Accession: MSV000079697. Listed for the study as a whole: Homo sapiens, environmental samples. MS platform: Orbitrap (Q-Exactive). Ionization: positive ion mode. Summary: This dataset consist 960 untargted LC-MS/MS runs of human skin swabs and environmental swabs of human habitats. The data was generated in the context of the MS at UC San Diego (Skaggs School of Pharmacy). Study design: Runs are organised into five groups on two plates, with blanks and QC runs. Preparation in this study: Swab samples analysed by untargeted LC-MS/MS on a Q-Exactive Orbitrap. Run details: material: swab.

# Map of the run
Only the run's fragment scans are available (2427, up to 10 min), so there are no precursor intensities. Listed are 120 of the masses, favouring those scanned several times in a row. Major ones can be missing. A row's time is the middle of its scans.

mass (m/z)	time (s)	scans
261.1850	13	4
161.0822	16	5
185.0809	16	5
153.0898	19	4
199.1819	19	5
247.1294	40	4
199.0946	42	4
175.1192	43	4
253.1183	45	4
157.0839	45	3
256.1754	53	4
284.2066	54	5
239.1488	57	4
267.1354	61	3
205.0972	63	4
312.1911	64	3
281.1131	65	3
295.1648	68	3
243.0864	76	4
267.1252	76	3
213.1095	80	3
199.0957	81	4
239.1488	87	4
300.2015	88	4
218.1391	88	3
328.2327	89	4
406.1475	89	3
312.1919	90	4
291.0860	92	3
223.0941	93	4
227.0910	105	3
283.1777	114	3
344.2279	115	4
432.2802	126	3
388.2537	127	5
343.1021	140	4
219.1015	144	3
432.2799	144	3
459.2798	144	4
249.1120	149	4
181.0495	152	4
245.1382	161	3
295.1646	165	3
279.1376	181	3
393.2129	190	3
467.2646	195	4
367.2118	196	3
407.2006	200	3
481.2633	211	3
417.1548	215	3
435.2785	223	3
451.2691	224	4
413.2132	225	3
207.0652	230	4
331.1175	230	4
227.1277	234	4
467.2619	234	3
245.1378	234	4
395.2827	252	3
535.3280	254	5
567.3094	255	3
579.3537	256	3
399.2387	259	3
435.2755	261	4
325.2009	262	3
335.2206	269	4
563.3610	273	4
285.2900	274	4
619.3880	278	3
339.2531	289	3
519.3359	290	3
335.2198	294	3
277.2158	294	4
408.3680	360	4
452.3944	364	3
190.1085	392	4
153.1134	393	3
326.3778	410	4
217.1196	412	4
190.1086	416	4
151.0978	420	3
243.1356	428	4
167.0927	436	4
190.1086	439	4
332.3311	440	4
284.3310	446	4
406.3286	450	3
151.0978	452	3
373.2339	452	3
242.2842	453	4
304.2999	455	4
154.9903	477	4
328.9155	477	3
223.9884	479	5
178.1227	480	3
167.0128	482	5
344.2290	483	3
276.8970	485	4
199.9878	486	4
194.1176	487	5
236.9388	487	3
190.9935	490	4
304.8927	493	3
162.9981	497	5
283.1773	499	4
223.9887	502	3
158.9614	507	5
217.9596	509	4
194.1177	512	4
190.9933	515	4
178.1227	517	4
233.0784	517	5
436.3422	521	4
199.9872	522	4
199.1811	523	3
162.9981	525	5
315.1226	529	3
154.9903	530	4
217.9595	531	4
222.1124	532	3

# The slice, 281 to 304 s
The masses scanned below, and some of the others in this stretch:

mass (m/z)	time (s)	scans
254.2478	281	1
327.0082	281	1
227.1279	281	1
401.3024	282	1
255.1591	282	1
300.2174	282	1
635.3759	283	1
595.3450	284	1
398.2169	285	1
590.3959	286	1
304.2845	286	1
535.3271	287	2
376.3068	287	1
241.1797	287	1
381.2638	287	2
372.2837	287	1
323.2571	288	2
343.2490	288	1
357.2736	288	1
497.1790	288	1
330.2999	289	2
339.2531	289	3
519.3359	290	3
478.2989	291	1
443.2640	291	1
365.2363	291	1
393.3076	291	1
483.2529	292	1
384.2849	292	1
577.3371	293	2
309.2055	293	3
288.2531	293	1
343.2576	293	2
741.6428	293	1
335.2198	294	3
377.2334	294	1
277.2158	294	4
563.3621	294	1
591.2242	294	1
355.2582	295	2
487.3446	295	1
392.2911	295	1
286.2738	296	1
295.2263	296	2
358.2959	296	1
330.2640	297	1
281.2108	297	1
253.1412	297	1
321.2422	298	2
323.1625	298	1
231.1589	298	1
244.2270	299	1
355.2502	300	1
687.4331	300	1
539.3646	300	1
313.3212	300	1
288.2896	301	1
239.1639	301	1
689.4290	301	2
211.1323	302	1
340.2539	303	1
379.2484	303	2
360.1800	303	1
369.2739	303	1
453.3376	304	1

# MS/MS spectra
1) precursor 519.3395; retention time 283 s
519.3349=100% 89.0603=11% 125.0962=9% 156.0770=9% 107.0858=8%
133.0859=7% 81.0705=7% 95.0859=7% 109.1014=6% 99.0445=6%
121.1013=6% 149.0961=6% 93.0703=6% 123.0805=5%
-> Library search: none. No confident formula. Low-mass fragments fit 121.1013 C9H13+, 109.1014 C8H13+, 107.0858 C8H11+, 99.0445 C5H7O2+, 95.0859 C7H11+, 93.0703 C7H9+, 89.0603 C4H9O2+, 81.0705 C6H9+.

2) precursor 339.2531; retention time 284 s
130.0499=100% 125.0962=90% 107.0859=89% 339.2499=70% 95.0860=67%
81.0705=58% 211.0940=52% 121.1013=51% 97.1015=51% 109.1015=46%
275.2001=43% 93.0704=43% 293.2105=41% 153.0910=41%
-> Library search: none. No confident formula. Losses from the precursor: C2H6O to 293.2105. Low-mass fragments fit 130.0499 C5H8NO3+, 121.1013 C9H13+, 109.1015 C8H13+, 107.0859 C8H11+, 97.1015 C7H13+, 95.0860 C7H11+, 93.0704 C7H9+, 81.0705 C6H9+.

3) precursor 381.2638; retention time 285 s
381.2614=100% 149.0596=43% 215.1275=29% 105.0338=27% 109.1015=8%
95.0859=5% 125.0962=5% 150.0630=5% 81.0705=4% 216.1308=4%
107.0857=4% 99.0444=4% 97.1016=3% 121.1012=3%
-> Tentative composition C22H37O5+. Another ion of the same compound would help confirm this. Estimated probability 0.81.
Peaks: 381.2614 = C22H37O5+ precursor; 215.1275 = C11H19O4+; 149.0596 = C9H9O2+; 125.0962 = C8H13O+; 121.1012 = C9H13+; 109.1015 = C8H13+; 107.0857 = C8H11+; 105.0338 = C7H5O+; 99.0444 = C5H7O2+; 97.1016 = C7H13+; 95.0859 = C7H11+; 81.0705 = C6H9+

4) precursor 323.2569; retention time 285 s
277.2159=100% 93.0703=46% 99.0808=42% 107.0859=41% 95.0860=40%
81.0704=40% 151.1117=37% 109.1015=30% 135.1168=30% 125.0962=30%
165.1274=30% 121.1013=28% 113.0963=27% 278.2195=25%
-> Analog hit: FA 18:2 ethyl ester | [M+H]+ | delta +13.9793 | +O -H2. Likely C20H34O3, observed as [M+H]+. The link is tentative.
Peaks: 277.2159 = C18H29O2+ (C2H6O lost); 165.1274 = C11H17O+; 151.1117 = C10H15O+; 135.1168 = C10H15+; 125.0962 = C8H13O+; 121.1013 = C9H13+; 109.1015 = C8H13+; 107.0859 = C8H11+; 99.0808 = C6H11O+; 95.0860 = C7H11+; 93.0703 = C7H9+; 81.0704 = C6H9+

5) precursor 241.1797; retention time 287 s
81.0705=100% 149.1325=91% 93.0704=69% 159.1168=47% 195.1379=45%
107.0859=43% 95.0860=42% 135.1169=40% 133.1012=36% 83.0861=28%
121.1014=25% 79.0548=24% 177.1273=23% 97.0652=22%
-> The ion is C14H25O3+. Estimated probability 0.98.
Peaks: 195.1379 = C12H19O2+ (C2H6O lost); 177.1273 = C12H17O+; 159.1168 = C12H15+; 149.1325 = C11H17+ (C3H8O3 lost); 135.1169 = C10H15+; 121.1014 = C9H13+; 107.0859 = C8H11+; 97.0652 = C6H9O+; 95.0860 = C7H11+; 93.0704 = C7H9+; 83.0861 = C6H11+; 81.0705 = C6H9+; 79.0548 = C6H7+

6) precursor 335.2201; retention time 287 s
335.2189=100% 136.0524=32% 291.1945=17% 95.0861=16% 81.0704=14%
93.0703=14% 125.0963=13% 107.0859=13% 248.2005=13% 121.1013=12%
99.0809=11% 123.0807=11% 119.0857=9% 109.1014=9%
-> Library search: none. No confident formula. Low-mass fragments fit 123.0807 C8H11O+, 121.1013 C9H13+, 119.0857 C9H11+, 109.1014 C8H13+, 107.0859 C8H11+, 99.0809 C6H11O+, 95.0861 C7H11+, 93.0703 C7H9+, 81.0704 C6H9+.

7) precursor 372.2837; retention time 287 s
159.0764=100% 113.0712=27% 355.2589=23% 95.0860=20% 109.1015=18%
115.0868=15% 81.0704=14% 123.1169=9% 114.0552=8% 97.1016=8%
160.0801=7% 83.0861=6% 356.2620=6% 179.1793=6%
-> Tentative composition C19H38N3O4+. Estimated probability 0.52.
Peaks: 355.2589 = C19H35N2O4+ (NH3 lost); 179.1793 = C13H23+; 159.0764 = C6H11N2O3+; 123.1169 = C9H15+; 115.0868 = C5H11N2O+; 114.0552 = C5H8NO2+; 113.0712 = C5H9N2O+; 109.1015 = C8H13+; 97.1016 = C7H13+; 95.0860 = C7H11+; 83.0861 = C6H11+; 81.0704 = C6H9+

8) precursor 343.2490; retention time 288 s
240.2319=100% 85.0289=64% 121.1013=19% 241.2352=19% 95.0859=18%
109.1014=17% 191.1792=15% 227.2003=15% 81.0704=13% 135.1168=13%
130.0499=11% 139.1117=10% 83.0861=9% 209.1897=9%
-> Tentative composition C19H35O5+. This scan alone may not settle the call. Estimated probability 0.85.
Peaks: 227.2003 = C14H27O2+; 209.1897 = C14H25O+; 191.1792 = C14H23+; 139.1117 = C9H15O+; 135.1168 = C10H15+; 121.1013 = C9H13+; 109.1014 = C8H13+; 95.0859 = C7H11+; 85.0289 = C4H5O2+; 83.0861 = C6H11+; 81.0704 = C6H9+

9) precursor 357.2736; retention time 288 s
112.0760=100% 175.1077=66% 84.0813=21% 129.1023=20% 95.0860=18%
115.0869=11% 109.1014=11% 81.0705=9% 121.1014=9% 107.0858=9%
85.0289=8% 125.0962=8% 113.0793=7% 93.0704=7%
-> Best formula C19H36N2O4 as [M+H]+; not identified further.
Peaks: 175.1077 = C7H15N2O3+; 129.1023 = C6H13N2O+; 125.0962 = C8H13O+; 121.1014 = C9H13+; 115.0869 = C5H11N2O+; 112.0760 = C6H10NO+; 109.1014 = C8H13+; 107.0858 = C8H11+; 95.0860 = C7H11+; 93.0704 = C7H9+; 85.0289 = C4H5O2+; 84.0813 = C5H10N+; 81.0705 = C6H9+

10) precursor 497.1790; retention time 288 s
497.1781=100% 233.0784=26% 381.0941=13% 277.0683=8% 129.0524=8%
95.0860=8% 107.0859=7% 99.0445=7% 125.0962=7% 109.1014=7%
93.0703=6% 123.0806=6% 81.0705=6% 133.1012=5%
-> Tentative composition C25H30NaO9+. Another ion of the same compound would help confirm this. Estimated probability 0.66.
Peaks: 497.1781 = C25H30NaO9+ precursor; 381.0941 = C19H18NaO7+; 277.0683 = C12H14NaO6+; 233.0784 = C11H14NaO4+; 133.1012 = C10H13+; 129.0524 = C4H10NaO3+; 125.0962 = C8H13O+; 123.0806 = C8H11O+; 109.1014 = C8H13+; 107.0859 = C8H11+; 99.0445 = C5H7O2+; 95.0860 = C7H11+; 93.0703 = C7H9+; 81.0705 = C6H9+

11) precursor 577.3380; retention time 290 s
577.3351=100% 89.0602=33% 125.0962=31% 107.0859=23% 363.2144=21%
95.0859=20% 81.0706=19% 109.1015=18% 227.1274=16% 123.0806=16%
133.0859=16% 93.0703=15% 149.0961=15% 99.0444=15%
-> Tentative composition C32H49O9+. This scan alone may not settle the call. Estimated probability 0.86.
Peaks: 577.3351 = C32H49O9+ precursor; 227.1274 = C12H19O4+; 149.0961 = C10H13O+; 125.0962 = C8H13O+; 123.0806 = C8H11O+; 109.1015 = C8H13+; 107.0859 = C8H11+; 99.0444 = C5H7O2+; 95.0859 = C7H11+; 93.0703 = C7H9+; 81.0706 = C6H9+

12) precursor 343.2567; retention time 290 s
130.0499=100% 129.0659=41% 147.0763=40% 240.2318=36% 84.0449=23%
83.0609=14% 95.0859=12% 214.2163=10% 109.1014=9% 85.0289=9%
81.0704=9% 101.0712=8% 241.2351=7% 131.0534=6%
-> Ion C18H35N2O4+, likely [M+H]+ of C18H34N2O4; structure open. Estimated probability 0.74.
Peaks: 240.2318 = C15H30NO+; 214.2163 = C13H28NO+; 147.0763 = C5H11N2O3+; 130.0499 = C5H8NO3+; 129.0659 = C5H9N2O2+; 109.1014 = C8H13+; 101.0712 = C4H9N2O+; 95.0859 = C7H11+; 85.0289 = C4H5O2+; 84.0449 = C4H6NO+; 83.0609 = C4H7N2+; 81.0704 = C6H9+

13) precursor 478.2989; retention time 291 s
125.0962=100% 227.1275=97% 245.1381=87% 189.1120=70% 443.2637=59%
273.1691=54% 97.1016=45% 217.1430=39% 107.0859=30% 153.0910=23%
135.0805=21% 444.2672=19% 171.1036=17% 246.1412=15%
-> Ion C23H44NO9+, likely [M+NH4]+ of C23H40O9; structure open. Estimated probability 0.97. Likely class: Glycerolipids.
Possible structures for C23H40O9 [M+NH4]+ (probability): CCOC(=O)CCCCCCCC(=O)OCC(O)COC(=O)CCCCCCCC(=O)O (in silico) 8%; CCOC(=O)CCCCCCCC(=O)OCC(CO)OC(=O)CCCCCCCC(=O)O (in silico) 6%; CCOC(=O)CCCCCCCC(=O)OC(CO)COC(=O)CCCCCCCC(=O)O (in silico) 3%; not listed 83%
Peaks: 443.2637 = C23H39O8+ (H2O + NH3 lost); 273.1691 = C14H25O5+; 245.1381 = C12H21O5+; 227.1275 = C12H19O4+; 217.1430 = C11H21O4+; 189.1120 = C9H17O4+; 171.1036 = C12H13N+•; 153.0910 = C9H13O2+; 135.0805 = C9H11O+; 125.0962 = C8H13O+; 107.0859 = C8H11+; 97.1016 = C7H13+

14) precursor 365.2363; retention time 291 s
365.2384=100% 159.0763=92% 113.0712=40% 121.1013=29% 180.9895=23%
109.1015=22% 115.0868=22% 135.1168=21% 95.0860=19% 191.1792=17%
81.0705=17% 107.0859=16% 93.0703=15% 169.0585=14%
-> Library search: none. No confident formula. Low-mass fragments fit 159.0763 C6H11N2O3+, 135.1168 C10H15+, 121.1013 C9H13+, 115.0868 C5H11N2O+, 113.0712 C5H9N2O+, 109.1015 C8H13+, 107.0859 C8H11+, 95.0860 C7H11+, 93.0703 C7H9+, 81.0705 C6H9+.

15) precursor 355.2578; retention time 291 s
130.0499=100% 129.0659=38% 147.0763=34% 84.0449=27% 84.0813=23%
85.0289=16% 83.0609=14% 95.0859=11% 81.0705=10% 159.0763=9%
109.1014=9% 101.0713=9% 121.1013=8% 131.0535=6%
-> Ion C19H35N2O4+, likely [M+H]+ of C19H34N2O4; structure open. Estimated probability 0.94. Likely class: Carboxylic acids and derivatives.
Peaks: 159.0763 = C6H11N2O3+; 147.0763 = C5H11N2O3+; 130.0499 = C5H8NO3+; 129.0659 = C5H9N2O2+; 121.1013 = C9H13+; 109.1014 = C8H13+; 101.0713 = C4H9N2O+; 95.0859 = C7H11+; 85.0289 = C4H5O2+; 84.0813 = C5H10N+; 84.0449 = C4H6NO+; 83.0609 = C4H7N2+; 81.0705 = C6H9+

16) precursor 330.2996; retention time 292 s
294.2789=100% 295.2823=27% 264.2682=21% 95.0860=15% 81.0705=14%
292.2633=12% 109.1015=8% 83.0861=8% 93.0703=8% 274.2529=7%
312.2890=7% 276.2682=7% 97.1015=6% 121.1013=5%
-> Ion C19H40NO3+, likely [M+H]+ of C19H39NO3; structure open. Estimated probability 0.92.
Possible structures for C19H39NO3 [M+H]+ (probability): Penaresidin A, CCC(C)C(O)CCCCCCCCCCC1NC(CO)C1O 5%; CCC(C)CC(O)CCCCCCCCCC1NC(CO)C1O 3%; not listed 92%
Peaks: 312.2890 = C19H38NO2+ (H2O lost); 294.2789 = C19H36NO+ (2 H2O lost); 276.2682 = C19H34N+ (3 H2O lost); 264.2682 = C18H34N+; 121.1013 = C9H13+; 109.1015 = C8H13+; 97.1015 = C7H13+; 95.0860 = C7H11+; 93.0703 = C7H9+; 83.0861 = C6H11+; 81.0705 = C6H9+

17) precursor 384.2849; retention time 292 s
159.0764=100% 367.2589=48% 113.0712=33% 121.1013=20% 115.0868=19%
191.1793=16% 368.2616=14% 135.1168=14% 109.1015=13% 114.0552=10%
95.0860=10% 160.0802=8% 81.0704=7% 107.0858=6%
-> C20H37N3O4, seen as [M+H]+: FA 14:1 amide of citrulline. The chain is known only by its carbons and double bonds.
Peaks: 367.2589 = C20H35N2O4+ (NH3 lost); 191.1793 = C14H23+; 159.0764 = C6H11N2O3+; 135.1168 = C10H15+; 121.1013 = C9H13+; 115.0868 = C5H11N2O+; 114.0552 = C5H8NO2+; 113.0712 = C5H9N2O+; 109.1015 = C8H13+; 107.0858 = C8H11+; 95.0860 = C7H11+; 81.0704 = C6H9+

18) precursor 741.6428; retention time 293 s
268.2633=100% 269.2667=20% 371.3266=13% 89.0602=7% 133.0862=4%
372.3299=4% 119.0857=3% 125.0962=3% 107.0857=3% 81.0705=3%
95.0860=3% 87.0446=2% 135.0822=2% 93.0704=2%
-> Tentative composition C42H85N4O6+. Estimated probability 0.81.
Peaks: 371.3266 = C21H43N2O3+; 268.2633 = C17H34NO+

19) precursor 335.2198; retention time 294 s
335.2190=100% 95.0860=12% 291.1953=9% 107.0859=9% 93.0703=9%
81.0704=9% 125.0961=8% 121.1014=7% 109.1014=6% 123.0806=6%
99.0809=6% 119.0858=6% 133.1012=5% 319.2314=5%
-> Ion C18H32NaO4+, likely [M+Na]+ of C18H32O4; structure open. Another ion of the same compound would help confirm this. Estimated probability 0.85.
Peaks: 335.2190 = C18H32NaO4+ precursor; 133.1012 = C10H13+; 125.0961 = C8H13O+; 123.0806 = C8H11O+; 121.1014 = C9H13+; 119.0858 = C9H11+; 109.1014 = C8H13+; 107.0859 = C8H11+; 99.0809 = C6H11O+; 95.0860 = C7H11+; 93.0703 = C7H9+; 81.0704 = C6H9+

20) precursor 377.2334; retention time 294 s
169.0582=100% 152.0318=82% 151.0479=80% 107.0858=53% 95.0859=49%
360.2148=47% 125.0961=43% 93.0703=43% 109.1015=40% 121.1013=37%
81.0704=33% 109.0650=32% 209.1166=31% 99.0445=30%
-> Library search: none. No confident formula. Low-mass fragments fit 121.1013 C9H13+, 109.1015 C8H13+, 107.0858 C8H11+, 99.0445 C5H7O2+, 95.0859 C7H11+, 93.0703 C7H9+, 81.0704 C6H9+.

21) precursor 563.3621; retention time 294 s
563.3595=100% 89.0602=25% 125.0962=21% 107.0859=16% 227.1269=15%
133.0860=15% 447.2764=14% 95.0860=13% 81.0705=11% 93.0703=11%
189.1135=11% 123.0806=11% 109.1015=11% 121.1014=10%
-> Tentative composition C28H52NO10+. The selected precursor is its M+1 isotope peak. Estimated probability 0.75.

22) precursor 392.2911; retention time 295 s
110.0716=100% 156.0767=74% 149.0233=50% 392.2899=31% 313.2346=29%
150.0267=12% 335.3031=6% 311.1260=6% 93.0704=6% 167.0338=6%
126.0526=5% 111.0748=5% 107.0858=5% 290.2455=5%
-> Tentative composition C22H38N3O3+. Estimated probability 0.77.
Peaks: 392.2899 = C22H38N3O3+ precursor; 290.2455 = C14H32N3O3+; 156.0767 = C6H10N3O2+; 149.0233 = C8H5O3+; 110.0716 = C5H8N3+; 107.0858 = C8H11+; 93.0704 = C7H9+

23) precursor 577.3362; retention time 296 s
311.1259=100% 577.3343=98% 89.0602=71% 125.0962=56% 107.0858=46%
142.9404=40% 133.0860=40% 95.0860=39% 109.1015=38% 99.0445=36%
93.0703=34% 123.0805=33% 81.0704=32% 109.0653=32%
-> Tentative composition C32H49O9+. This scan alone may not settle the call. Estimated probability 0.78.
Peaks: 577.3343 = C32H49O9+ precursor; 125.0962 = C8H13O+; 123.0805 = C8H11O+; 109.1015 = C8H13+; 109.0653 = C7H9O+; 107.0858 = C8H11+; 99.0445 = C5H7O2+; 95.0860 = C7H11+; 93.0703 = C7H9+; 81.0704 = C6H9+

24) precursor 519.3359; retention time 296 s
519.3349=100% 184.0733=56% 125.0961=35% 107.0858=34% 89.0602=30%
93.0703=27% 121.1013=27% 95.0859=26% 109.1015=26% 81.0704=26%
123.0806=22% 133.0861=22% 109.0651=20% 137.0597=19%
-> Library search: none. Formula candidates: C27H51O7S+, score 0.08. Low-mass fragments fit 121.1013 C9H13+, 109.1015 C8H13+, 109.0651 C7H9O+, 107.0858 C8H11+, 95.0859 C7H11+, 93.0703 C7H9+, 89.0602 C4H9O2+, 81.0704 C6H9+.

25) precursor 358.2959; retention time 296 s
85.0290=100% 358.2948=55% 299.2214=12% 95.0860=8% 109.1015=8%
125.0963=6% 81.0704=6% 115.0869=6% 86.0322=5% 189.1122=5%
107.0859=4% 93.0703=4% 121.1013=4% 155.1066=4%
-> [M+H]+ of CAR 13:0, C20H39NO4 (rule-based lipid annotation). The spectrum gives chain length, not branching or attachment site.
Peaks: 358.2948 = C20H40NO4+ precursor; 299.2214 = C17H31O4+ (C3H9N lost); 189.1122 = C9H17O4+; 125.0963 = C8H13O+; 121.1013 = C9H13+; 109.1015 = C8H13+; 107.0859 = C8H11+; 95.0860 = C7H11+; 93.0703 = C7H9+; 85.0290 = C4H5O2+; 81.0704 = C6H9+

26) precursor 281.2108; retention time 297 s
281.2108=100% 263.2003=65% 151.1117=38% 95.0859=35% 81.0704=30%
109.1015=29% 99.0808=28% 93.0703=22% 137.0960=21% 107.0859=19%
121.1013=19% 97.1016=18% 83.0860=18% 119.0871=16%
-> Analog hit: FA 18:3;O2 | [M+H-H2O]+ | delta -12.0000 | -C. Ion formula C17H29O3+. The link is tentative.
Peaks: 281.2108 = C17H29O3+ precursor; 263.2003 = C17H27O2+ (H2O lost); 151.1117 = C10H15O+; 137.0960 = C9H13O+; 121.1013 = C9H13+; 109.1015 = C8H13+; 107.0859 = C8H11+; 99.0808 = C6H11O+; 97.1016 = C7H13+; 95.0859 = C7H11+; 93.0703 = C7H9+; 83.0860 = C6H11+; 81.0704 = C6H9+

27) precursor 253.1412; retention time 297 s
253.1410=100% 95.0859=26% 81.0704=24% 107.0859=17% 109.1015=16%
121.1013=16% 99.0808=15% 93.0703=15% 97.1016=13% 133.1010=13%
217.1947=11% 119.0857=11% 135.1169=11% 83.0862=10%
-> Ion C12H22NaO4+, likely [M+Na]+ of C12H22O4; structure open. Another ion of the same compound would help confirm this. Estimated probability 0.92.
Peaks: 253.1410 = C12H22NaO4+ precursor; 135.1169 = C10H15+; 133.1010 = C10H13+; 121.1013 = C9H13+; 119.0857 = C9H11+; 109.1015 = C8H13+; 107.0859 = C8H11+; 99.0808 = C6H11O+; 97.1016 = C7H13+; 95.0859 = C7H11+; 93.0703 = C7H9+; 83.0862 = C6H11+; 81.0704 = C6H9+

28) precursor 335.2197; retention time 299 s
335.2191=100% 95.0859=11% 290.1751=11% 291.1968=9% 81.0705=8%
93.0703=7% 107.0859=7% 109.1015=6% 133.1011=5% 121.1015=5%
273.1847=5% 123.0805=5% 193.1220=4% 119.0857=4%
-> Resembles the [M+H-H2O]+ spectrum of FA 18:3;O2 (m/z 293.2111); the precursor differs by +C2H2O. Ion formula C20H31O4+. The scaffold is a hypothesis.
Peaks: 335.2191 = C20H31O4+ precursor; 193.1220 = C12H17O2+; 133.1011 = C10H13+; 123.0805 = C8H11O+; 121.1015 = C9H13+; 119.0857 = C9H11+; 109.1015 = C8H13+; 107.0859 = C8H11+; 95.0859 = C7H11+; 93.0703 = C7H9+; 81.0705 = C6H9+

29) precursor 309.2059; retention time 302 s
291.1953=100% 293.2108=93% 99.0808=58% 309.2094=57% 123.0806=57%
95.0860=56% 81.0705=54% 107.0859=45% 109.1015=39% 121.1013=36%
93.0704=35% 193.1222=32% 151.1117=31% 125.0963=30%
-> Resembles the [M+H-2H2O]+ spectrum of FA 18:2;O3 (m/z 293.2111); the precursor differs by +O. That gives C18H29O4+. The formula is firmer than the structure.
Peaks: 309.2094 = C18H29O4+ precursor; 291.1953 = C18H27O3+ (H2O lost); 151.1117 = C10H15O+; 125.0963 = C8H13O+; 123.0806 = C8H11O+; 121.1013 = C9H13+; 109.1015 = C8H13+; 107.0859 = C8H11+; 99.0808 = C6H11O+; 95.0860 = C7H11+; 93.0704 = C7H9+; 81.0705 = C6H9+

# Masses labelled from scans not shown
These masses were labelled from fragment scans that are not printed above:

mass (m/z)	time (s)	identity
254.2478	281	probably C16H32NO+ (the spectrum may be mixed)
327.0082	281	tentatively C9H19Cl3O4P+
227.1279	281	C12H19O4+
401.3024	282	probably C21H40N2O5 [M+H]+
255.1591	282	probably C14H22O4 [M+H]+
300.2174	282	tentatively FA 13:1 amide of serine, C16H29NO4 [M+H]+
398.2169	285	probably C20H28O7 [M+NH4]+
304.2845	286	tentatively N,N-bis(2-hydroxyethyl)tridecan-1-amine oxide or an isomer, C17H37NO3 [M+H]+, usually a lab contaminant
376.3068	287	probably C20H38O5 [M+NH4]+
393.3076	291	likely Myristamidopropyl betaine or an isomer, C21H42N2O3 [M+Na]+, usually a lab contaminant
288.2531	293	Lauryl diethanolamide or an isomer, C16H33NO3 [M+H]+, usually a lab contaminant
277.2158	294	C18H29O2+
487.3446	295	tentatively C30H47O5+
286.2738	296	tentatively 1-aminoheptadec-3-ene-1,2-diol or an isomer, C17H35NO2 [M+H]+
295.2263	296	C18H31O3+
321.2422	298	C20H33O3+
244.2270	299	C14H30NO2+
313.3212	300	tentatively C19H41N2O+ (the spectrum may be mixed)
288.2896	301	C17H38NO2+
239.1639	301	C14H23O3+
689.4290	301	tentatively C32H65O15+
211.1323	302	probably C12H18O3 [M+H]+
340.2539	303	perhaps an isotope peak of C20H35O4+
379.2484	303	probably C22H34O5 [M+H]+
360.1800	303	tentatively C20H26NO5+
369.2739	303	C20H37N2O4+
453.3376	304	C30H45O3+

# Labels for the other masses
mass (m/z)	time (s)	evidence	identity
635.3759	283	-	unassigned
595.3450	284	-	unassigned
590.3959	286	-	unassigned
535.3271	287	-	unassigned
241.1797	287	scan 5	C14H25O3+
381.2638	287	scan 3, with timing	tentatively C22H37O5+, though it may just be [M+Na]+ of the molecule that gives 376.3068 (C20H38O5)
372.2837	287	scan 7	tentatively C19H38N3O4+
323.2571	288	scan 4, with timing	probably [M+H-2H2O]+ of the molecule that gives 376.3068 (C20H38O5)
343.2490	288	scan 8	tentatively C19H35O5+
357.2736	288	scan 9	probably C19H36N2O4 [M+H]+
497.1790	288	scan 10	tentatively C25H30NaO9+
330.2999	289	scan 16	probably C19H39NO3 [M+H]+
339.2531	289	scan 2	unassigned
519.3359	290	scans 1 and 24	unassigned
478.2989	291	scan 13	probably C23H40O9 [M+NH4]+
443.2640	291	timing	probably [M+H-H2O]+ of the molecule that gives 478.2989 (C23H40O9)
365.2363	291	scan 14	unassigned
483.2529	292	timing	probably [M+Na]+ of the molecule that gives 478.2989 (C23H40O9)
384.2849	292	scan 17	putatively FA 14:1 amide of citrulline, C20H37N3O4 [M+H]+
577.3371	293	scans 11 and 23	tentatively C32H49O9+
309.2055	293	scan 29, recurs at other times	C18H29O4+ (perhaps background, or a peak's tail)
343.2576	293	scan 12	probably C18H34N2O4 [M+H]+
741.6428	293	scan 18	tentatively C42H85N4O6+
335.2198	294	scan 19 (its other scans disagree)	probably C18H32O4 [M+Na]+
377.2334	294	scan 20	unassigned
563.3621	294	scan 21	perhaps an isotope peak of C28H52NO10+
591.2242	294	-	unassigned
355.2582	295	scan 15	probably C19H34N2O4 [M+H]+
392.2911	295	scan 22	tentatively C22H38N3O3+
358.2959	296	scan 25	CAR 13:0, C20H39NO4 [M+H]+
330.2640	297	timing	probably [M+NH4]+ of the molecule that gives 335.2198 (C18H32O4)
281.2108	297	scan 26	C17H29O3+
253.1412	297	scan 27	probably C12H22O4 [M+Na]+
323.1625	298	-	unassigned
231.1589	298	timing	probably [M+H]+ of the molecule that gives 253.1412 (C12H22O4)
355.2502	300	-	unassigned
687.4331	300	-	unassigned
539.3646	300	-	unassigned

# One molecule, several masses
- At 287 s, 2 masses probably come from one molecule, C20H38O5: 376.3068 [M+NH4]+ and 323.2571 [M+H-2H2O]+.
- At 291 s, 3 masses probably come from one molecule, C23H40O9: 478.2989 [M+NH4]+, 483.2529 [M+Na]+ and 443.2640 [M+H-H2O]+.
- At 294 s, 2 masses probably come from one molecule, C18H32O4: 335.2198 [M+Na]+ and 330.2640 [M+NH4]+.
- At 297 s, 2 masses probably come from one molecule, C12H22O4: 253.1412 [M+Na]+ and 231.1589 [M+H]+.